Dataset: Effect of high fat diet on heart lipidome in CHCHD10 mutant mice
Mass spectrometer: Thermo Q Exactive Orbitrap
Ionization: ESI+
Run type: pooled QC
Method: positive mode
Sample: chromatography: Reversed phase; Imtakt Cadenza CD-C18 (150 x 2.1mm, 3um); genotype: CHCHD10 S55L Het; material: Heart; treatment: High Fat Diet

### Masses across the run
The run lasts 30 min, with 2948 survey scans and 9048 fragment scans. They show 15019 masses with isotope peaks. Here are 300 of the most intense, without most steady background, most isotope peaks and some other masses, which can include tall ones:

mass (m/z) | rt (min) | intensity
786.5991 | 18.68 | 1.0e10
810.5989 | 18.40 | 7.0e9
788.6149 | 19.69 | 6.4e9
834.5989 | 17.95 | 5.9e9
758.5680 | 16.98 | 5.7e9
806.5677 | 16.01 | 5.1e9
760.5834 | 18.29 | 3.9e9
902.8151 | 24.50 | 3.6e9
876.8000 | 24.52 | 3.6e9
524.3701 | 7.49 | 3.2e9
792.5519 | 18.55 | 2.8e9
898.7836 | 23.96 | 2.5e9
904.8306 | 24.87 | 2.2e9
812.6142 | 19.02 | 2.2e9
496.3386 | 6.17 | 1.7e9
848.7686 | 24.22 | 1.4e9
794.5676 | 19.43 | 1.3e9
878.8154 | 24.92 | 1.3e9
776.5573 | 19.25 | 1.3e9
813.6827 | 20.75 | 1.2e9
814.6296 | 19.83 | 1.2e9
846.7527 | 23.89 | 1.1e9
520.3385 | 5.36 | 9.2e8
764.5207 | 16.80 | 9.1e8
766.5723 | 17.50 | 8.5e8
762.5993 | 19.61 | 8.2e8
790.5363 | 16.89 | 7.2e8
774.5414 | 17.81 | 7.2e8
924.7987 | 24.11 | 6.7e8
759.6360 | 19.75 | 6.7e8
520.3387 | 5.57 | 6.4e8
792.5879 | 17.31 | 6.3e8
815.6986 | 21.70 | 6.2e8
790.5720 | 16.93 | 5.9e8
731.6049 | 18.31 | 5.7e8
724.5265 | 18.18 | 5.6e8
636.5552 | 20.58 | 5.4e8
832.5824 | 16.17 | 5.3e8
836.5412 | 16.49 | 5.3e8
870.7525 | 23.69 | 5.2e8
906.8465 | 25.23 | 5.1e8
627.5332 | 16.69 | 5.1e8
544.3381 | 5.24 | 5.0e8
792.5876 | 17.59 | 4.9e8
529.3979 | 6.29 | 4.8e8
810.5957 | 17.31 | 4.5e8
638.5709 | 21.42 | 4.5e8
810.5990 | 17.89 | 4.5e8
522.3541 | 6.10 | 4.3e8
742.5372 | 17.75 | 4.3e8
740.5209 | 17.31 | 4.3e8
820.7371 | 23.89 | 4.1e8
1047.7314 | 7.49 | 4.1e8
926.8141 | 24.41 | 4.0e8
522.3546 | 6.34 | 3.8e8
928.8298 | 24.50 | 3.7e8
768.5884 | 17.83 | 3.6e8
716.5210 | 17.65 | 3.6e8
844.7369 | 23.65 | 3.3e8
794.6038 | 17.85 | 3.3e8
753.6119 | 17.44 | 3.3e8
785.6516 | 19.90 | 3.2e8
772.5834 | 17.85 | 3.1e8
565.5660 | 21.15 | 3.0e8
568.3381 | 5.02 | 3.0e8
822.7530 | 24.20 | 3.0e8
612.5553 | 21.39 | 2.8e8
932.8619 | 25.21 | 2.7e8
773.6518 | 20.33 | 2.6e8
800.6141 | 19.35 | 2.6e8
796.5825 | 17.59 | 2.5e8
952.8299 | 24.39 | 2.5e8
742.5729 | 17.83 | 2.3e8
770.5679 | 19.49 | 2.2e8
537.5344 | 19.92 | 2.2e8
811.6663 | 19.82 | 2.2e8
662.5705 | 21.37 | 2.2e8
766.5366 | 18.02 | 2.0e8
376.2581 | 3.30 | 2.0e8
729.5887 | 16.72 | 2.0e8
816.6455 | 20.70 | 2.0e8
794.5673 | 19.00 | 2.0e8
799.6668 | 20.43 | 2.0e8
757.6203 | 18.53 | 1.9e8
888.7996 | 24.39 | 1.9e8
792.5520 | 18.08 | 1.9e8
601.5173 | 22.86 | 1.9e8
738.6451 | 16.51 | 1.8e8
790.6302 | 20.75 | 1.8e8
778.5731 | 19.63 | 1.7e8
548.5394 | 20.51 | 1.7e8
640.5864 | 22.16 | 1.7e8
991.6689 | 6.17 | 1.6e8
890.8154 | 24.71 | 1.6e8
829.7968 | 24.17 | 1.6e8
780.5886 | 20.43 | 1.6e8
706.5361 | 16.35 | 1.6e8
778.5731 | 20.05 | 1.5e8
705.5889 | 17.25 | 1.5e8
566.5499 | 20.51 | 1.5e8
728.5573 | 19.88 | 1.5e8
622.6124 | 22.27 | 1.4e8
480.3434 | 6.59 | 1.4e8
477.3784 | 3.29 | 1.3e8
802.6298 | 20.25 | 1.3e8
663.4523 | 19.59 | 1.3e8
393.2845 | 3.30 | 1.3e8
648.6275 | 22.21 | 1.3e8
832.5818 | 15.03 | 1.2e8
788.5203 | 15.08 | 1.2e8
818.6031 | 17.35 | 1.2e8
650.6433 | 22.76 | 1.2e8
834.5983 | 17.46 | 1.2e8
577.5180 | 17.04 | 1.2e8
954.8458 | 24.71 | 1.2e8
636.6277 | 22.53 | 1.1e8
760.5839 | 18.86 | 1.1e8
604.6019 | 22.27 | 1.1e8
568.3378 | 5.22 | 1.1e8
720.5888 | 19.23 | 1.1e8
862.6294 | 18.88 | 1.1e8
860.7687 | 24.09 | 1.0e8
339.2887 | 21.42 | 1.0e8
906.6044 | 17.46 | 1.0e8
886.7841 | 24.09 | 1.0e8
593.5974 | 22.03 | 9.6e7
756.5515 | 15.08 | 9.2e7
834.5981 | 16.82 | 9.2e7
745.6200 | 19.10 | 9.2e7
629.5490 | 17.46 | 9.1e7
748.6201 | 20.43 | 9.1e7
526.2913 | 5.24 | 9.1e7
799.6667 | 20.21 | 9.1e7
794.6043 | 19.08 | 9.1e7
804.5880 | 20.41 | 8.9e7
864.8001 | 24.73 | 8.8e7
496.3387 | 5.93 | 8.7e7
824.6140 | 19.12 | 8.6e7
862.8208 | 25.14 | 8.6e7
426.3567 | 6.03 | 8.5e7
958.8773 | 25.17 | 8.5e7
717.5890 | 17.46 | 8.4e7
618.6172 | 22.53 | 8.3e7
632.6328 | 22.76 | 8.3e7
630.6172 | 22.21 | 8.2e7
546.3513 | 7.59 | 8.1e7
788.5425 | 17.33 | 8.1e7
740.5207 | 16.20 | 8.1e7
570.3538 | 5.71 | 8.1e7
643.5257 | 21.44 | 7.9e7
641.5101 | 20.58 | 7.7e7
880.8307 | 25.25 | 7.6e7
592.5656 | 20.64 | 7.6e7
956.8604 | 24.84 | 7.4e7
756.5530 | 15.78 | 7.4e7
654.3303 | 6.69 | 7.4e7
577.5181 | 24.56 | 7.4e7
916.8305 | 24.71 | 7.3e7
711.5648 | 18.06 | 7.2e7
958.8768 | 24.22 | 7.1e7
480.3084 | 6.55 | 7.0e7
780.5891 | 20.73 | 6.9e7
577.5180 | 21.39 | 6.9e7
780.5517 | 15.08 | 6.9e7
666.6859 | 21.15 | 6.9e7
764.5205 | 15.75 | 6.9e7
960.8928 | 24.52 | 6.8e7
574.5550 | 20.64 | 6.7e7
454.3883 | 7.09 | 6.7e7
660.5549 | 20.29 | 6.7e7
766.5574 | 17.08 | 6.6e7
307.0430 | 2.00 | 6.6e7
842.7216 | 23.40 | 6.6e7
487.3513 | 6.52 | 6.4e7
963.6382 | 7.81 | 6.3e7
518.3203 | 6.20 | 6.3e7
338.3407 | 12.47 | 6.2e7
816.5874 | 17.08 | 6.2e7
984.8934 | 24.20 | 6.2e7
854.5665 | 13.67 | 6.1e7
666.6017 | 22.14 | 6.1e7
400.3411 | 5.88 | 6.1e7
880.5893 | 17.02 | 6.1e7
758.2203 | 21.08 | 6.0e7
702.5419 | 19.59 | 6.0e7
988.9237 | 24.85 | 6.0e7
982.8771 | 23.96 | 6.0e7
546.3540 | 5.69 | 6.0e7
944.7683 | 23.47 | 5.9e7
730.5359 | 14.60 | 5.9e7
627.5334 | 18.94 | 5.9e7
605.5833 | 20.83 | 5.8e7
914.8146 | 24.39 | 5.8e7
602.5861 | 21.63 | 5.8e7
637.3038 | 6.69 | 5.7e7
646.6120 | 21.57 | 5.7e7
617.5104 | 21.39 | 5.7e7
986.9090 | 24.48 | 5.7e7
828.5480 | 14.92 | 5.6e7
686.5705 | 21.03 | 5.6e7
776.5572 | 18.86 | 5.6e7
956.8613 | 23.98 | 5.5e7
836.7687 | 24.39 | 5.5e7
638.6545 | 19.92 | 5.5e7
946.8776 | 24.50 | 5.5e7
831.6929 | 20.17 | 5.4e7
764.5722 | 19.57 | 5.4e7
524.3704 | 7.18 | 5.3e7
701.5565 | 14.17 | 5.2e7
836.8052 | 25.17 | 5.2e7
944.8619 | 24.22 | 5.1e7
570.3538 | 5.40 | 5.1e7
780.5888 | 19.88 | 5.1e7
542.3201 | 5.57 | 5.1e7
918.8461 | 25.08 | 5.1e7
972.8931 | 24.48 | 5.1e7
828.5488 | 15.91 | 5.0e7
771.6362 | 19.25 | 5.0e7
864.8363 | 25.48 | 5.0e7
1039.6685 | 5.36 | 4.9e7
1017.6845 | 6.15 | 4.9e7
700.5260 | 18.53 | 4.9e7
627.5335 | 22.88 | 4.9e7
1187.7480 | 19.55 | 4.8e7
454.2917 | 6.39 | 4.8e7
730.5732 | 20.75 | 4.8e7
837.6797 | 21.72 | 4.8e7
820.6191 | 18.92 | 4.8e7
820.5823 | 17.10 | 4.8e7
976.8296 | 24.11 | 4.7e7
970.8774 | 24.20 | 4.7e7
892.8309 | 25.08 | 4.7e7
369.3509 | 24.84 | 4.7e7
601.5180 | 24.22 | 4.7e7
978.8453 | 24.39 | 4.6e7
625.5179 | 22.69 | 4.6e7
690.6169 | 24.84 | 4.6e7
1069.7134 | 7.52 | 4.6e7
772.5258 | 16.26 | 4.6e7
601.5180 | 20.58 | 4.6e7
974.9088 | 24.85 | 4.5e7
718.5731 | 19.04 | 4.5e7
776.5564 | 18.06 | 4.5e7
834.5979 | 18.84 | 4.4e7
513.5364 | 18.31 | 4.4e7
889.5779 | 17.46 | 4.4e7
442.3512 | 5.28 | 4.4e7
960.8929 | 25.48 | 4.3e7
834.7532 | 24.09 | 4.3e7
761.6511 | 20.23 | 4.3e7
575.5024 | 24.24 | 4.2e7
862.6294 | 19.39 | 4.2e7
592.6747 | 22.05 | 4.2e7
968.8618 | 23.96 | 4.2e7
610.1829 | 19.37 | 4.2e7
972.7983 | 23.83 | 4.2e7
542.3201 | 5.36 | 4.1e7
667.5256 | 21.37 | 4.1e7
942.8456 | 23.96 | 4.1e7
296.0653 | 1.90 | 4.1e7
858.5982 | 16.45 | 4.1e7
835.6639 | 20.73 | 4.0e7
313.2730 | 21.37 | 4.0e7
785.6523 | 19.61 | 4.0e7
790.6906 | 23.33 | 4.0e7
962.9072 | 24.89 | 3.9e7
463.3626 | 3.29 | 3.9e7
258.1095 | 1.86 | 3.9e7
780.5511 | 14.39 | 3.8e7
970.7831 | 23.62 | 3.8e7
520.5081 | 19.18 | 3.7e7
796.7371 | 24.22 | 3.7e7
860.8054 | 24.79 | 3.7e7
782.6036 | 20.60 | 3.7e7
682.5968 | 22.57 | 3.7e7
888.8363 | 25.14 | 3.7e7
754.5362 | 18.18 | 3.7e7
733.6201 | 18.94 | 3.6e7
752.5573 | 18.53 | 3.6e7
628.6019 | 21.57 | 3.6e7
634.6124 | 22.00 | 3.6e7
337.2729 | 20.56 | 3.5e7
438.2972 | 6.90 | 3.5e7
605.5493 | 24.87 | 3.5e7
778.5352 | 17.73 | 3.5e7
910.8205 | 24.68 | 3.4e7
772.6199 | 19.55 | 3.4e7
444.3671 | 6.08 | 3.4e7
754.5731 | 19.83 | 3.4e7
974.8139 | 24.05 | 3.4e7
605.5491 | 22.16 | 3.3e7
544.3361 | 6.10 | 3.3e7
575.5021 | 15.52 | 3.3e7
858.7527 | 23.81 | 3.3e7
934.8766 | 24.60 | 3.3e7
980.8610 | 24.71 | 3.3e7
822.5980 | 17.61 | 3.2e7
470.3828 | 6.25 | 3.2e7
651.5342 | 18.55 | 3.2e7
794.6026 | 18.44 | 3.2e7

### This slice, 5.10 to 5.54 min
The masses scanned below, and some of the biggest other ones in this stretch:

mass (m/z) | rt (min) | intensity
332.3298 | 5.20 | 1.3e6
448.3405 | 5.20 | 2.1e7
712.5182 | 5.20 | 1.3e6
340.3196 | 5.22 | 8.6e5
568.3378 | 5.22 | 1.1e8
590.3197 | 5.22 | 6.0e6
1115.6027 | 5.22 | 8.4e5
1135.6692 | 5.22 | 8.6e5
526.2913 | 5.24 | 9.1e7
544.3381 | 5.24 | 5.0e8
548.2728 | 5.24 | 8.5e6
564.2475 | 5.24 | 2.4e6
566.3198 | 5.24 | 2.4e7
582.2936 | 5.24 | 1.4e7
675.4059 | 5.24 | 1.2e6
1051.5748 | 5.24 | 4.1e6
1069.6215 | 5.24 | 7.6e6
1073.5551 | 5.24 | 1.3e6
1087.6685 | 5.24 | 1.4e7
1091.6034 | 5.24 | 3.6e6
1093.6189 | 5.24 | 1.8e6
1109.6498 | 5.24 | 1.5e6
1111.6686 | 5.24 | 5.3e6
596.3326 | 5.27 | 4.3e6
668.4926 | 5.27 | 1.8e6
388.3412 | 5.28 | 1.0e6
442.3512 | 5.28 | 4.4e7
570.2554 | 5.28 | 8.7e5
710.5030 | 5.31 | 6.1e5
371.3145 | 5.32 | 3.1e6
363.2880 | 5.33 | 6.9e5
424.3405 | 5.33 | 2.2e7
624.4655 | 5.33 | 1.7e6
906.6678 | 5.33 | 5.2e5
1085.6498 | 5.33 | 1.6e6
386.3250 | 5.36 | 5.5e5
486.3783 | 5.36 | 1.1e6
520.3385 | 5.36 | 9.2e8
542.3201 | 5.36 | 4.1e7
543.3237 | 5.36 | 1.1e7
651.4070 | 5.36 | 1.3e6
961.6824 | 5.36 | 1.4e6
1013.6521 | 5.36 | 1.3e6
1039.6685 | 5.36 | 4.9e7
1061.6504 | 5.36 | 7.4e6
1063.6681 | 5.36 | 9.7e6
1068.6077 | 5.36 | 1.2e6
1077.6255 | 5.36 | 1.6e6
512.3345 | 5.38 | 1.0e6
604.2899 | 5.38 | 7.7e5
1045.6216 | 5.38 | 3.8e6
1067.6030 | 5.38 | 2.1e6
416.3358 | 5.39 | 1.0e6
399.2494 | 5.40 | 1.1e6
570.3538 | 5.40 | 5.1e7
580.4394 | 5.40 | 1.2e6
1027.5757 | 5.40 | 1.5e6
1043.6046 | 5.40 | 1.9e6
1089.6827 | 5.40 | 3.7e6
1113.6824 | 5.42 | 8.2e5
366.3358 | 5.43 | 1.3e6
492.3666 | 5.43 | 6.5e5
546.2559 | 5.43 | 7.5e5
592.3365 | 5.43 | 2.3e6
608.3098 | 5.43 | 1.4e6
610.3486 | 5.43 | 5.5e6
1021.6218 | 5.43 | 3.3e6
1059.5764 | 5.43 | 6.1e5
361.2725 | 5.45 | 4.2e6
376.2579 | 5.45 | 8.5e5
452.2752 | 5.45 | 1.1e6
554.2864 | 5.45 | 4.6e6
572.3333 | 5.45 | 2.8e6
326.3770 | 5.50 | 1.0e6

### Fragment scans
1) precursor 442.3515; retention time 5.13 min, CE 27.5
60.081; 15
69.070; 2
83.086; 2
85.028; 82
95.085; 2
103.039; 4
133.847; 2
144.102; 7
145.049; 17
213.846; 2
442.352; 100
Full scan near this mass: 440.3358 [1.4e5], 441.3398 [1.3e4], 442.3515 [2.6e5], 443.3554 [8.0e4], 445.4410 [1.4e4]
[M+H]+ of CAR 18:1;O, C25H47NO5 (rule-based lipid annotation). The places of the oxygens and of any double bond are not determined.
Annotated peaks: 442.352: C25H48NO5+ (precursor); 145.049: C6H9O4+; 144.102: C7H14NO2+; 103.039: C4H7O3+; 85.028: C4H5O2+; 60.081: C3H10N+

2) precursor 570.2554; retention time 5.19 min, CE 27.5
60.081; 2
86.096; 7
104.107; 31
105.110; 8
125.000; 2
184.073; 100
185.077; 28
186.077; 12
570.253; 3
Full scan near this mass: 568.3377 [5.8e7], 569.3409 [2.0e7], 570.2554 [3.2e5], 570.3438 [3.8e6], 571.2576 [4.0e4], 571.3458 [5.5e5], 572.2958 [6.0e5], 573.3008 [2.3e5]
Low-mass fragments fit 104.107 C5H14NO+, 86.096 C5H12N+. The spectrum may be mixed.

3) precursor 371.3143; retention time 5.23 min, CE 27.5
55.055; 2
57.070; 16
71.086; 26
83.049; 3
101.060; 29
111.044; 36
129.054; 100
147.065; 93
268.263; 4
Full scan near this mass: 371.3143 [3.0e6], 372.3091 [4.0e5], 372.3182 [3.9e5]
Putatively Di(2-ethylhexyl) adipate (C22H42O4, [M+H]+): CCCCC(CC)COC(=O)CCCCC(=O)OCC(CC)CCCC. (Lipids and lipid-like molecules > Fatty Acyls).
Annotated peaks: 147.065: C6H11O4+; 129.054: C6H9O3+; 111.044: C6H7O2+; 101.060: C5H9O2+; 71.086: C5H11+; 57.070: C4H9+ (*CCCC); 55.055: C4H7+

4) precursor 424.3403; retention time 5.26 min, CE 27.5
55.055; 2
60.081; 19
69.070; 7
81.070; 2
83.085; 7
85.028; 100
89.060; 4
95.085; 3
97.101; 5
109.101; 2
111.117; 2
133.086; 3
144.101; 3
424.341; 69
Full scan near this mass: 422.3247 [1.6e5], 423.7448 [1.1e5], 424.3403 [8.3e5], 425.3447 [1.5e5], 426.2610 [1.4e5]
The ion is C25H46NO4+. Class: Fatty Acyls.
Annotated peaks: 424.341: C25H46NO4+ (precursor); 97.101: C7H13+; 85.028: C4H5O2+; 83.085: C6H11+; 69.070: C5H9+; 60.081: C3H10N+

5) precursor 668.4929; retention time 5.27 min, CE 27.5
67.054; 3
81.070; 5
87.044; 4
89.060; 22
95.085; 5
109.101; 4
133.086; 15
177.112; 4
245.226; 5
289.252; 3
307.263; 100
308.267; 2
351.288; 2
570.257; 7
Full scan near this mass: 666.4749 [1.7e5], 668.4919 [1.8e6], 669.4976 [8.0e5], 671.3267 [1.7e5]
C34H70NO11+; most likely C34H66O11 as [M+NH4]+. No structure assigned.
Possible structures for C34H66O11 [M+NH4]+ (probability): CCCCCCC(O)CC=CCCCCCCCC(=O)OCCOCCOCCOCCOCCOCCOCCOCCO (in silico): 12%; none of these: 88%
Annotated peaks: 307.263: C20H35O2+; 245.226: C18H29+; 133.086: C6H13O3+; 95.085: C7H11+; 89.060: C4H9O2+; 81.070: C6H9+

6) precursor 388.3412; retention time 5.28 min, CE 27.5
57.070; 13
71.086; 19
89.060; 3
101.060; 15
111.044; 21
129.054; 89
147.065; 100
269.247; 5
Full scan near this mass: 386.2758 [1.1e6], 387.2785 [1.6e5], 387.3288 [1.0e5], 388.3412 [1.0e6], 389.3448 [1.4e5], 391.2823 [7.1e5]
The ion is C22H46NO4+.
Annotated peaks: 269.247: C17H33O2+ (loss of C5H13NO2); 147.065: C6H11O4+; 129.054: C6H9O3+; 111.044: C6H7O2+; 101.060: C5H9O2+; 71.086: C5H11+; 57.070: C4H9+

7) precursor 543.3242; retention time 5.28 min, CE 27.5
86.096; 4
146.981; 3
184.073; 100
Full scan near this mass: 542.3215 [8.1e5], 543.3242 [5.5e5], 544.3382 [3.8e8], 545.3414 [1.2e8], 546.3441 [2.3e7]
The ion is C26H50NNaO7P+. Class: Glycerophospholipids. The selected precursor is its M+1 isotope peak.

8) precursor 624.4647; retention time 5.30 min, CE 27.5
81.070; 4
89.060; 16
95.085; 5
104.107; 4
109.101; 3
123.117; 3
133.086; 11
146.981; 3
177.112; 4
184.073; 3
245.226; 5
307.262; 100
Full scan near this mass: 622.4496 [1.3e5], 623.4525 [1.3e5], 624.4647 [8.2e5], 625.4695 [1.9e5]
C32H66NO10+; most likely C32H62O10 as [M+NH4]+. No structure assigned. Class: Fatty Acyls.
Annotated peaks: 307.262: C20H35O2+; 245.226: C18H29+; 133.086: C6H13O3+; 95.085: C7H11+; 89.060: C4H9O2+; 81.070: C6H9+

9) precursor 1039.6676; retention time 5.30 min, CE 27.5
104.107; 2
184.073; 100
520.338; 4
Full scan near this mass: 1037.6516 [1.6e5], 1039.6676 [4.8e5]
Likely the lipid LPC 18:2 (C26H50NO7P, [2M+H]+). Another ion of the same compound would help confirm this.

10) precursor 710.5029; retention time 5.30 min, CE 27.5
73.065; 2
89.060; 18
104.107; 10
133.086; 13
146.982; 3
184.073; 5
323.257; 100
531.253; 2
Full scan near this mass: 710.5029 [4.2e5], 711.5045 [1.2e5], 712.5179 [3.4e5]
Best ion formula, uncertain: C36H72NO12+. The call may need more than this one scan.
Possible structures for C36H68O12 [M+NH4]+ (probability): CCCCCCCCCCCC(=O)OCCOCCOCCOCCOCCOCCOCCOC(=O)CCCCCCCCC(=O)O (in silico): 10%; none of these: 90%
Annotated peaks: 323.257: C20H35O3+; 133.086: C6H13O3+; 89.060: C4H9O2+

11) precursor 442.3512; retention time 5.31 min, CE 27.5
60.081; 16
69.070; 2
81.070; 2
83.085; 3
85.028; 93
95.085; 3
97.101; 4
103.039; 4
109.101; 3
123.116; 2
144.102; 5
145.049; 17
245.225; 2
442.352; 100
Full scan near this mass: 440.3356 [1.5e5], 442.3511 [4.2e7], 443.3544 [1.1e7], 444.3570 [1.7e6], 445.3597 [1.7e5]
[M+H]+ of CAR 18:1;O, C25H47NO5 (rule-based lipid annotation).
Annotated peaks: 442.352: C25H48NO5+ (precursor); 145.049: C6H9O4+; 144.102: C7H14NO2+; 103.039: C4H7O3+; 85.028: C4H5O2+; 60.081: C3H10N+

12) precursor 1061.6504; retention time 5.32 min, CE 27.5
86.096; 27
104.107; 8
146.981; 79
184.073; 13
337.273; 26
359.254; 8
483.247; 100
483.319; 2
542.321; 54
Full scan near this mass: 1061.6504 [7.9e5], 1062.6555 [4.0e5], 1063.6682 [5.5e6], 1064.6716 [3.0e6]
Elutes with scan 9, and together they fit one molecule, C26H50NO7P, as [2M+H]+ there and [2M+Na]+ here. So this ion is probably C52H100N2NaO14P2+.
Annotated peaks: 146.981: C2H5NaO4P+; 104.107: C5H14NO+; 86.096: C5H12N+

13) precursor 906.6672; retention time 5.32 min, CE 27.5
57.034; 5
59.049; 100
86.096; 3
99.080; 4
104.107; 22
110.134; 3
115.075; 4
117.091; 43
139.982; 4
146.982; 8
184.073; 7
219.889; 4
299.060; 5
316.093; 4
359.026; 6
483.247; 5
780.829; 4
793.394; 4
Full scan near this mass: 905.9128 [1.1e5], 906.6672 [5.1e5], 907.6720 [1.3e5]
The ion is C45H96NO16+. Class: Organooxygen compounds.
Annotated peaks: 299.060: C9H15O11+; 117.091: C6H13O2+; 115.075: C6H11O2+; 99.080: C6H11O+; 59.049: C3H7O+; 57.034: C3H5O+

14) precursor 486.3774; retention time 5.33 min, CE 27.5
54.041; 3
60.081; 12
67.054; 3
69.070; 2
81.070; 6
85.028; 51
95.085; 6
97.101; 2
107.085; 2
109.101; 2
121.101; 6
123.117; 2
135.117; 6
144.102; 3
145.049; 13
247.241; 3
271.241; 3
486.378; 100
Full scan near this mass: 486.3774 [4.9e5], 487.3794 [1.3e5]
Fragments are those of a acylcarnitine. Mass fits CAR 20:1;O2, C27H51NO6, as [M+H]+.
Annotated peaks: 486.378: C27H52NO6+ (precursor); 247.241: C18H31+; 145.049: C6H9O4+; 144.102: C7H14NO2+; 135.117: C10H15+; 121.101: C9H13+; 109.101: C8H13+; 95.085: C7H11+; 85.028: C4H5O2+; 81.070: C6H9+; 67.054: C5H7+; 60.081: C3H10N+

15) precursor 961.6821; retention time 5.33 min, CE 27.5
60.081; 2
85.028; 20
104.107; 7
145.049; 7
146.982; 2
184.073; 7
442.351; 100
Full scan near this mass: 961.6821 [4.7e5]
Low-mass fragments fit 104.107 C5H14NO+, 85.028 C4H5O2+.

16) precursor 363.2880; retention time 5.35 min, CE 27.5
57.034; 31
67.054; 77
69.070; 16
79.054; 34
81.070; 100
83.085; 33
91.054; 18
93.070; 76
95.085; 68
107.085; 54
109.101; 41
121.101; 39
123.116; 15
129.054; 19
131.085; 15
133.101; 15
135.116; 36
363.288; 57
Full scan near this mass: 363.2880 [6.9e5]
C23H39O3+; most likely C23H40O4 as [M+H-H2O]+. No structure assigned.
Annotated peaks: 363.288: C23H39O3+ (precursor); 135.116: C10H15+; 133.101: C10H13+; 131.085: C10H11+; 129.054: C6H9O3+; 123.116: C9H15+; 121.101: C9H13+; 109.101: C8H13+; 107.085: C8H11+; 95.085: C7H11+; 93.070: C7H9+; 91.054: C7H7+; 83.085: C6H11+; 81.070: C6H9+; 79.054: C6H7+; 69.070: C5H9+; 67.054: C5H7+; 57.034: C3H5O+

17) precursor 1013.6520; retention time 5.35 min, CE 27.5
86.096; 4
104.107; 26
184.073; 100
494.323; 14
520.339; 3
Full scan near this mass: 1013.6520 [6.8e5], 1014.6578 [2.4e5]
Best ion formula, uncertain: C48H100N2NaO14P2+. The call may need more than this one scan.
Annotated peaks: 104.107: C5H14NO+

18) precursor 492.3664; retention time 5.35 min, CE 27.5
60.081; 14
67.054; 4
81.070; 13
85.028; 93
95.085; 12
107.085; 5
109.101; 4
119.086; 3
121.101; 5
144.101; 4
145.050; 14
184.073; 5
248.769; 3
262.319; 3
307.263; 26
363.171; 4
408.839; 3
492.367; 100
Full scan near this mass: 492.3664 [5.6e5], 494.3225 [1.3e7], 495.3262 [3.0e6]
Fragments are those of a acylcarnitine. Mass fits CAR 22:4;O, C29H49NO5, as [M+H]+.
Annotated peaks: 492.367: C29H50NO5+ (precursor); 307.263: C20H35O2+ (loss of C9H15NO3); 145.050: C6H9O4+; 121.101: C9H13+; 109.101: C8H13+; 107.085: C8H11+; 95.085: C7H11+; 85.028: C4H5O2+; 81.070: C6H9+; 67.054: C5H7+; 60.081: C3H10N+

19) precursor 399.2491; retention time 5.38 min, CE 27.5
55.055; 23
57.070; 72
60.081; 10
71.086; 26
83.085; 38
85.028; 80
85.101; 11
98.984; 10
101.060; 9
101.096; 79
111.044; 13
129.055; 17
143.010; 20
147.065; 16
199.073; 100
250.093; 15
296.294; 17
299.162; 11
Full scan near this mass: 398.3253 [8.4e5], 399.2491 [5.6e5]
Tri(butoxyethyl)phosphate, CCCCOCCOP(=O)(OCCOCCCC)OCCOCCCC; C18H39O7P, [M+H]+. No standard was run. Class: Organic phosphoric acids and derivatives.
Possible structures for C18H39O7P [M+H]+ (probability): Tri(butoxyethyl)phosphate, CCCCOCCOP(=O)(OCCOCCCC)OCCOCCCC: 91%; none of these: 9%
Annotated peaks: 299.162: C12H28O6P+ (*OP(=O)(OCCOCCCC)OCCOCCCC); 199.073: C6H16O5P+; 147.065: C6H11O4+; 143.010: C2H8O5P+; 129.055: C6H9O3+; 111.044: C6H7O2+; 101.096: C6H13O+ (*CCOCCCC); 101.060: C5H9O2+; 98.984: H4O4P+; 85.101: C6H13+; 85.028: C4H5O2+; 83.085: C6H11+; 71.086: C5H11+; 57.070: C4H9+ (*CCCC); 55.055: C4H7+

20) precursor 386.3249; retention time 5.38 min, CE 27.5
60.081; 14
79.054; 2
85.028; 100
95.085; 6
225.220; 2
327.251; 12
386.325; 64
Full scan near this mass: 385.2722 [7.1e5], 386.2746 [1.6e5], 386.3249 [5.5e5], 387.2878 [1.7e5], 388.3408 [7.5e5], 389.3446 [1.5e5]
acylcarnitine; CAR 15:0; C22H43NO4; [M+H]+. Branching and the place of the chain on the backbone are not determined.
Annotated peaks: 386.325: C22H44NO4+ (precursor); 95.085: C7H11+; 85.028: C4H5O2+; 60.081: C3H10N+

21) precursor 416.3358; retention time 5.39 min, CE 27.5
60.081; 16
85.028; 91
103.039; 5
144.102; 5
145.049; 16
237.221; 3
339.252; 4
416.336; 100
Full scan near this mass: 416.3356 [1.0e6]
[M+H]+ of CAR 16:0;O, C23H45NO5 (rule-based lipid annotation).
Annotated peaks: 416.336: C23H46NO5+ (precursor); 339.252: C20H35O4+; 145.049: C6H9O4+; 144.102: C7H14NO2+; 103.039: C4H7O3+; 85.028: C4H5O2+; 60.081: C3H10N+

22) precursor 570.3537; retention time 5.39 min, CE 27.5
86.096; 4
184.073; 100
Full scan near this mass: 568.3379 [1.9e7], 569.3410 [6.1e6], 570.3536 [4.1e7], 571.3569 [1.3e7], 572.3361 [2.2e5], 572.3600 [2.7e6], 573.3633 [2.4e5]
The ion is C30H53NO7P+. Class: Glycerophospholipids.
Annotated peaks: 86.096: C5H12N+

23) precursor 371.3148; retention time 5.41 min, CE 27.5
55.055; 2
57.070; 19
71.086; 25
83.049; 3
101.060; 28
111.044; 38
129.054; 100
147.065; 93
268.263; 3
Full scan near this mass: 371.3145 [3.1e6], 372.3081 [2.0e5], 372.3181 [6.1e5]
Level 2: Di(2-ethylhexyl) adipate | C22H42O4 | [M+H]+ | CCCCC(CC)COC(=O)CCCCC(=O)OCC(CC)CCCC. Class: Fatty Acyls.
Annotated peaks: 147.065: C6H11O4+; 129.054: C6H9O3+; 111.044: C6H7O2+; 101.060: C5H9O2+; 71.086: C5H11+; 57.070: C4H9+ (*CCCC); 55.055: C4H7+

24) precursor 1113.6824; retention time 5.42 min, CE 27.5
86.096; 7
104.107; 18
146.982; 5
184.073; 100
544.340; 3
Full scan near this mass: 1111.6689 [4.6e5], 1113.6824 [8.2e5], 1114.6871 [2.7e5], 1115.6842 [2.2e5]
Low-mass fragments fit 104.107 C5H14NO+, 86.096 C5H12N+.

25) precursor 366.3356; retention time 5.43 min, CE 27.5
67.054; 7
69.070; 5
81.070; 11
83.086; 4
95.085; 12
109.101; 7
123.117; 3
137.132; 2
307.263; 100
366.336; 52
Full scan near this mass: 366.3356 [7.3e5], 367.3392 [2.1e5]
The ion is C23H44NO2+.
Annotated peaks: 366.336: C23H44NO2+ (precursor); 307.263: C20H35O2+ (loss of C3H9N); 109.101: C8H13+; 95.085: C7H11+; 81.070: C6H9+; 69.070: C5H9+; 67.054: C5H7+

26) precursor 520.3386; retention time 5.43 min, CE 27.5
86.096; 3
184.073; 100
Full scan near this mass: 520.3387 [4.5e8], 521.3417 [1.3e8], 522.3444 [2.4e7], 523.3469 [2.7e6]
Elutes with scan 9, and the two masses fit one molecule, C26H50NO7P, as [2M+H]+ there and [M+H]+ here. Likely the lipid LPC 18:2 (C26H50NO7P, [M+H]+).

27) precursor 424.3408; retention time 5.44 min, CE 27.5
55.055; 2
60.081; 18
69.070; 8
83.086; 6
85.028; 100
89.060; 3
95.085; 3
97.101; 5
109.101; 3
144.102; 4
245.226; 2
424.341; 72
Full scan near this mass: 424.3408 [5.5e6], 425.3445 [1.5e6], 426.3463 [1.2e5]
The ion is C25H46NO4+. Class: Fatty Acyls.
Annotated peaks: 424.341: C25H46NO4+ (precursor); 97.101: C7H13+; 85.028: C4H5O2+; 83.086: C6H11+; 69.070: C5H9+; 60.081: C3H10N+

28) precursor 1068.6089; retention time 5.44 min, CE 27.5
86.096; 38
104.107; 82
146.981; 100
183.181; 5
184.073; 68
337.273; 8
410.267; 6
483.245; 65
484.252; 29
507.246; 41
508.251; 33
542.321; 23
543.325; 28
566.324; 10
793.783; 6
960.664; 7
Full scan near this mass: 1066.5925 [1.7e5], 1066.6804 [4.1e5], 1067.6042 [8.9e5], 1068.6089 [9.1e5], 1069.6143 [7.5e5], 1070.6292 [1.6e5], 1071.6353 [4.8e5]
Low-mass fragments fit 104.107 C5H14NO+, 86.096 C5H12N+.

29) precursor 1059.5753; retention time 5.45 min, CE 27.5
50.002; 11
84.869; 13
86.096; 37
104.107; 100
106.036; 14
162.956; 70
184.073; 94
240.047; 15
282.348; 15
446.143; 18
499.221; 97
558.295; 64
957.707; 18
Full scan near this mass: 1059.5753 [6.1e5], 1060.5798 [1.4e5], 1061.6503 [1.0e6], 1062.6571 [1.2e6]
Low-mass fragments fit 104.107 C5H14NO+, 86.096 C5H12N+.

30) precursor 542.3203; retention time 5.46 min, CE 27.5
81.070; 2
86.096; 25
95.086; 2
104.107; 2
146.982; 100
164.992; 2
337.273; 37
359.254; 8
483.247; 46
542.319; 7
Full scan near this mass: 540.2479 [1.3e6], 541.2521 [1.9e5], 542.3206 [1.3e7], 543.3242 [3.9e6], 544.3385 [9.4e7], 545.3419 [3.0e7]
The ion is C26H50NNaO7P+. Class: Glycerophospholipids.
Annotated peaks: 542.319: C26H50NNaO7P+ (precursor); 483.247: C23H41NaO7P+ (loss of C3H9N); 359.254: C21H36NaO3+ (loss of C5H14NO4P); 337.273: C21H37O3+; 146.982: C2H5NaO4P+; 86.096: C5H12N+

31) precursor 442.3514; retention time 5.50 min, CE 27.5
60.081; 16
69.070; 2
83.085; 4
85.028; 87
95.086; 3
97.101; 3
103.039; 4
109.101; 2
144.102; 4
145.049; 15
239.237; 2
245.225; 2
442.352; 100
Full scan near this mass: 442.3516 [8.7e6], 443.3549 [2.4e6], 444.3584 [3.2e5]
[M+H]+ of CAR 18:1;O, C25H47NO5 (rule-based lipid annotation). Only the carbons, unsaturation and extra oxygens of the chain are known.
Annotated peaks: 442.352: C25H48NO5+ (precursor); 145.049: C6H9O4+; 144.102: C7H14NO2+; 103.039: C4H7O3+; 85.028: C4H5O2+; 83.085: C6H11+; 60.081: C3H10N+

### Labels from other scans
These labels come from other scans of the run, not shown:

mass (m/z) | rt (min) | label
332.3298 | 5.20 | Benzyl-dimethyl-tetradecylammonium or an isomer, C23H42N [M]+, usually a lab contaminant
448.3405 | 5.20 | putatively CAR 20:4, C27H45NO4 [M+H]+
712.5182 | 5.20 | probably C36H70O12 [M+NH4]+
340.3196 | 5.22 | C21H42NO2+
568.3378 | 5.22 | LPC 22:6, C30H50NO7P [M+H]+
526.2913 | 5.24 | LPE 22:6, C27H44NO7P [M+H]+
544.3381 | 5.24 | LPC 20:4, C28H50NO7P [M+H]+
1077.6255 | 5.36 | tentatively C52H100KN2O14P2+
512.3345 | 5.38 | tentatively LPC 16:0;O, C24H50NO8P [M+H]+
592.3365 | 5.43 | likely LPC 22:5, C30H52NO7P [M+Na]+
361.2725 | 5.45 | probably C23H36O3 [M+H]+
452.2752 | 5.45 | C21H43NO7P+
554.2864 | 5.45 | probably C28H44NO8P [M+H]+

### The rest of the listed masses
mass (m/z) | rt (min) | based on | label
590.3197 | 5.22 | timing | probably [M+Na]+ of the molecule that gives 568.3378 (LPC 22:6)
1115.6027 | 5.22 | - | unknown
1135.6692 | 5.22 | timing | probably [2M+H]+ of the molecule that gives 568.3378 (LPC 22:6)
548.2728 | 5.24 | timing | probably [M+Na]+ of the molecule that gives 526.2913 (LPE 22:6)
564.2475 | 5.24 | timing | probably [M+K]+ of the molecule that gives 526.2913 (LPE 22:6)
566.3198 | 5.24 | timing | probably [M+Na]+ of the molecule that gives 544.3381 (LPC 20:4)
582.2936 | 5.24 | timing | probably [M+K]+ of the molecule that gives 544.3381 (LPC 20:4)
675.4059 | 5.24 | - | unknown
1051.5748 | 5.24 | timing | probably [2M+H]+ of the molecule that gives 526.2913 (LPE 22:6)
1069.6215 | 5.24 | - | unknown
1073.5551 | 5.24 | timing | probably [2M+Na]+ of the molecule that gives 526.2913 (LPE 22:6)
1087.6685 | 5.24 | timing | probably [2M+H]+ of the molecule that gives 544.3381 (LPC 20:4)
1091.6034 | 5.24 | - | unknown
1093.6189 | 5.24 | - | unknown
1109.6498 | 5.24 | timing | probably [2M+Na]+ of the molecule that gives 544.3381 (LPC 20:4)
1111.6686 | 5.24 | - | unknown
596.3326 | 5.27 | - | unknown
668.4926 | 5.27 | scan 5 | probably C34H66O11 [M+NH4]+
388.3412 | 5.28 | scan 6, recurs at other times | C22H46NO4+ (perhaps background, or a peak's tail)
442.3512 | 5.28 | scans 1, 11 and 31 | CAR 18:1;O, C25H47NO5 [M+H]+
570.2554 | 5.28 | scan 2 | unknown
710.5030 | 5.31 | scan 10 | tentatively C36H72NO12+
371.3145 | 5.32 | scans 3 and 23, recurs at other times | putatively Di(2-ethylhexyl) adipate, C22H42O4 [M+H]+, usually a lab contaminant (perhaps background, or a peak's tail)
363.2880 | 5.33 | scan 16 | probably C23H40O4 [M+H-H2O]+
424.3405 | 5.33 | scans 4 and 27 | C25H46NO4+
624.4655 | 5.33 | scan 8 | probably C32H62O10 [M+NH4]+
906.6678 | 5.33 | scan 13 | C45H96NO16+
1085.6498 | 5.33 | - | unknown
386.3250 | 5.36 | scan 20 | CAR 15:0, C22H43NO4 [M+H]+
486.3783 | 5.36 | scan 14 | CAR 20:1;O2, C27H51NO6 [M+H]+
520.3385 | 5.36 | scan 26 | likely LPC 18:2, C26H50NO7P [M+H]+
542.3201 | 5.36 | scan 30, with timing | probably [M+Na]+ of the molecule that gives 520.3385 (likely LPC 18:2)
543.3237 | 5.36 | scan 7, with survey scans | probably an isotope peak of 542.3201
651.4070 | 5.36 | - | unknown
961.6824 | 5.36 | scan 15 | unknown
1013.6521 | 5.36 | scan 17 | tentatively C48H100N2NaO14P2+
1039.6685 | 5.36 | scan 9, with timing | probably [2M+H]+ of the molecule that gives 520.3385 (likely LPC 18:2)
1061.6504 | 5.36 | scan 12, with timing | probably [2M+Na]+ of the molecule that gives 520.3385 (likely LPC 18:2)
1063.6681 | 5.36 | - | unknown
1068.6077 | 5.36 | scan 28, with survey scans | probably an isotope peak of 1067.6030
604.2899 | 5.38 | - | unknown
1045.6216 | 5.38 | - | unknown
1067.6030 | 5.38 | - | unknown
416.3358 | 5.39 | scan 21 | CAR 16:0;O, C23H45NO5 [M+H]+
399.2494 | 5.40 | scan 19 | Tri(butoxyethyl)phosphate, C18H39O7P [M+H]+, usually a lab contaminant
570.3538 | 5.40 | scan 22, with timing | probably [M+H]+ of the molecule that gives 592.3365 (likely LPC 22:5)
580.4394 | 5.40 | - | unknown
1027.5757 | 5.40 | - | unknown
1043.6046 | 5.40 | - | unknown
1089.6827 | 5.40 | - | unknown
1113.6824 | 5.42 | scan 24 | unknown
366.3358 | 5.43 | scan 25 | C23H44NO2+
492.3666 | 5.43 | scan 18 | CAR 22:4;O, C29H49NO5 [M+H]+
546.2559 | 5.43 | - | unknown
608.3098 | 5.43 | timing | probably [M+K]+ of the molecule that gives 592.3365 (likely LPC 22:5)
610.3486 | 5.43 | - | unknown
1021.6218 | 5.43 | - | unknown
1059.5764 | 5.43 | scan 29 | unknown
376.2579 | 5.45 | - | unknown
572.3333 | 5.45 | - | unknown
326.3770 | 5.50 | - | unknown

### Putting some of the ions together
- At 5.22 min, 3 masses probably come from one molecule, LPC 22:6 (C30H50NO7P): 568.3378 [M+H]+, 590.3197 [M+Na]+ and 1135.6692 [2M+H]+.
- At 5.24 min, 5 masses probably come from one molecule, LPC 20:4 (C28H50NO7P): 544.3381 [M+H]+, 566.3198 [M+Na]+, 582.2936 [M+K]+, 1087.6685 [2M+H]+ and 1109.6498 [2M+Na]+.
- At 5.24 min, 5 masses probably come from one molecule, LPE 22:6 (C27H44NO7P): 526.2913 [M+H]+, 548.2728 [M+Na]+, 564.2475 [M+K]+, 1051.5748 [2M+H]+ and 1073.5551 [2M+Na]+.
- At 5.36 min, 4 masses probably come from one molecule, likely LPC 18:2 (C26H50NO7P): 520.3385 [M+H]+, 542.3201 [M+Na]+, 1039.6685 [2M+H]+ and 1061.6504 [2M+Na]+.
- At 5.43 min, 3 masses probably come from one molecule, likely LPC 22:5 (C30H52NO7P): 592.3365 [M+Na]+, 570.3538 [M+H]+ and 608.3098 [M+K]+.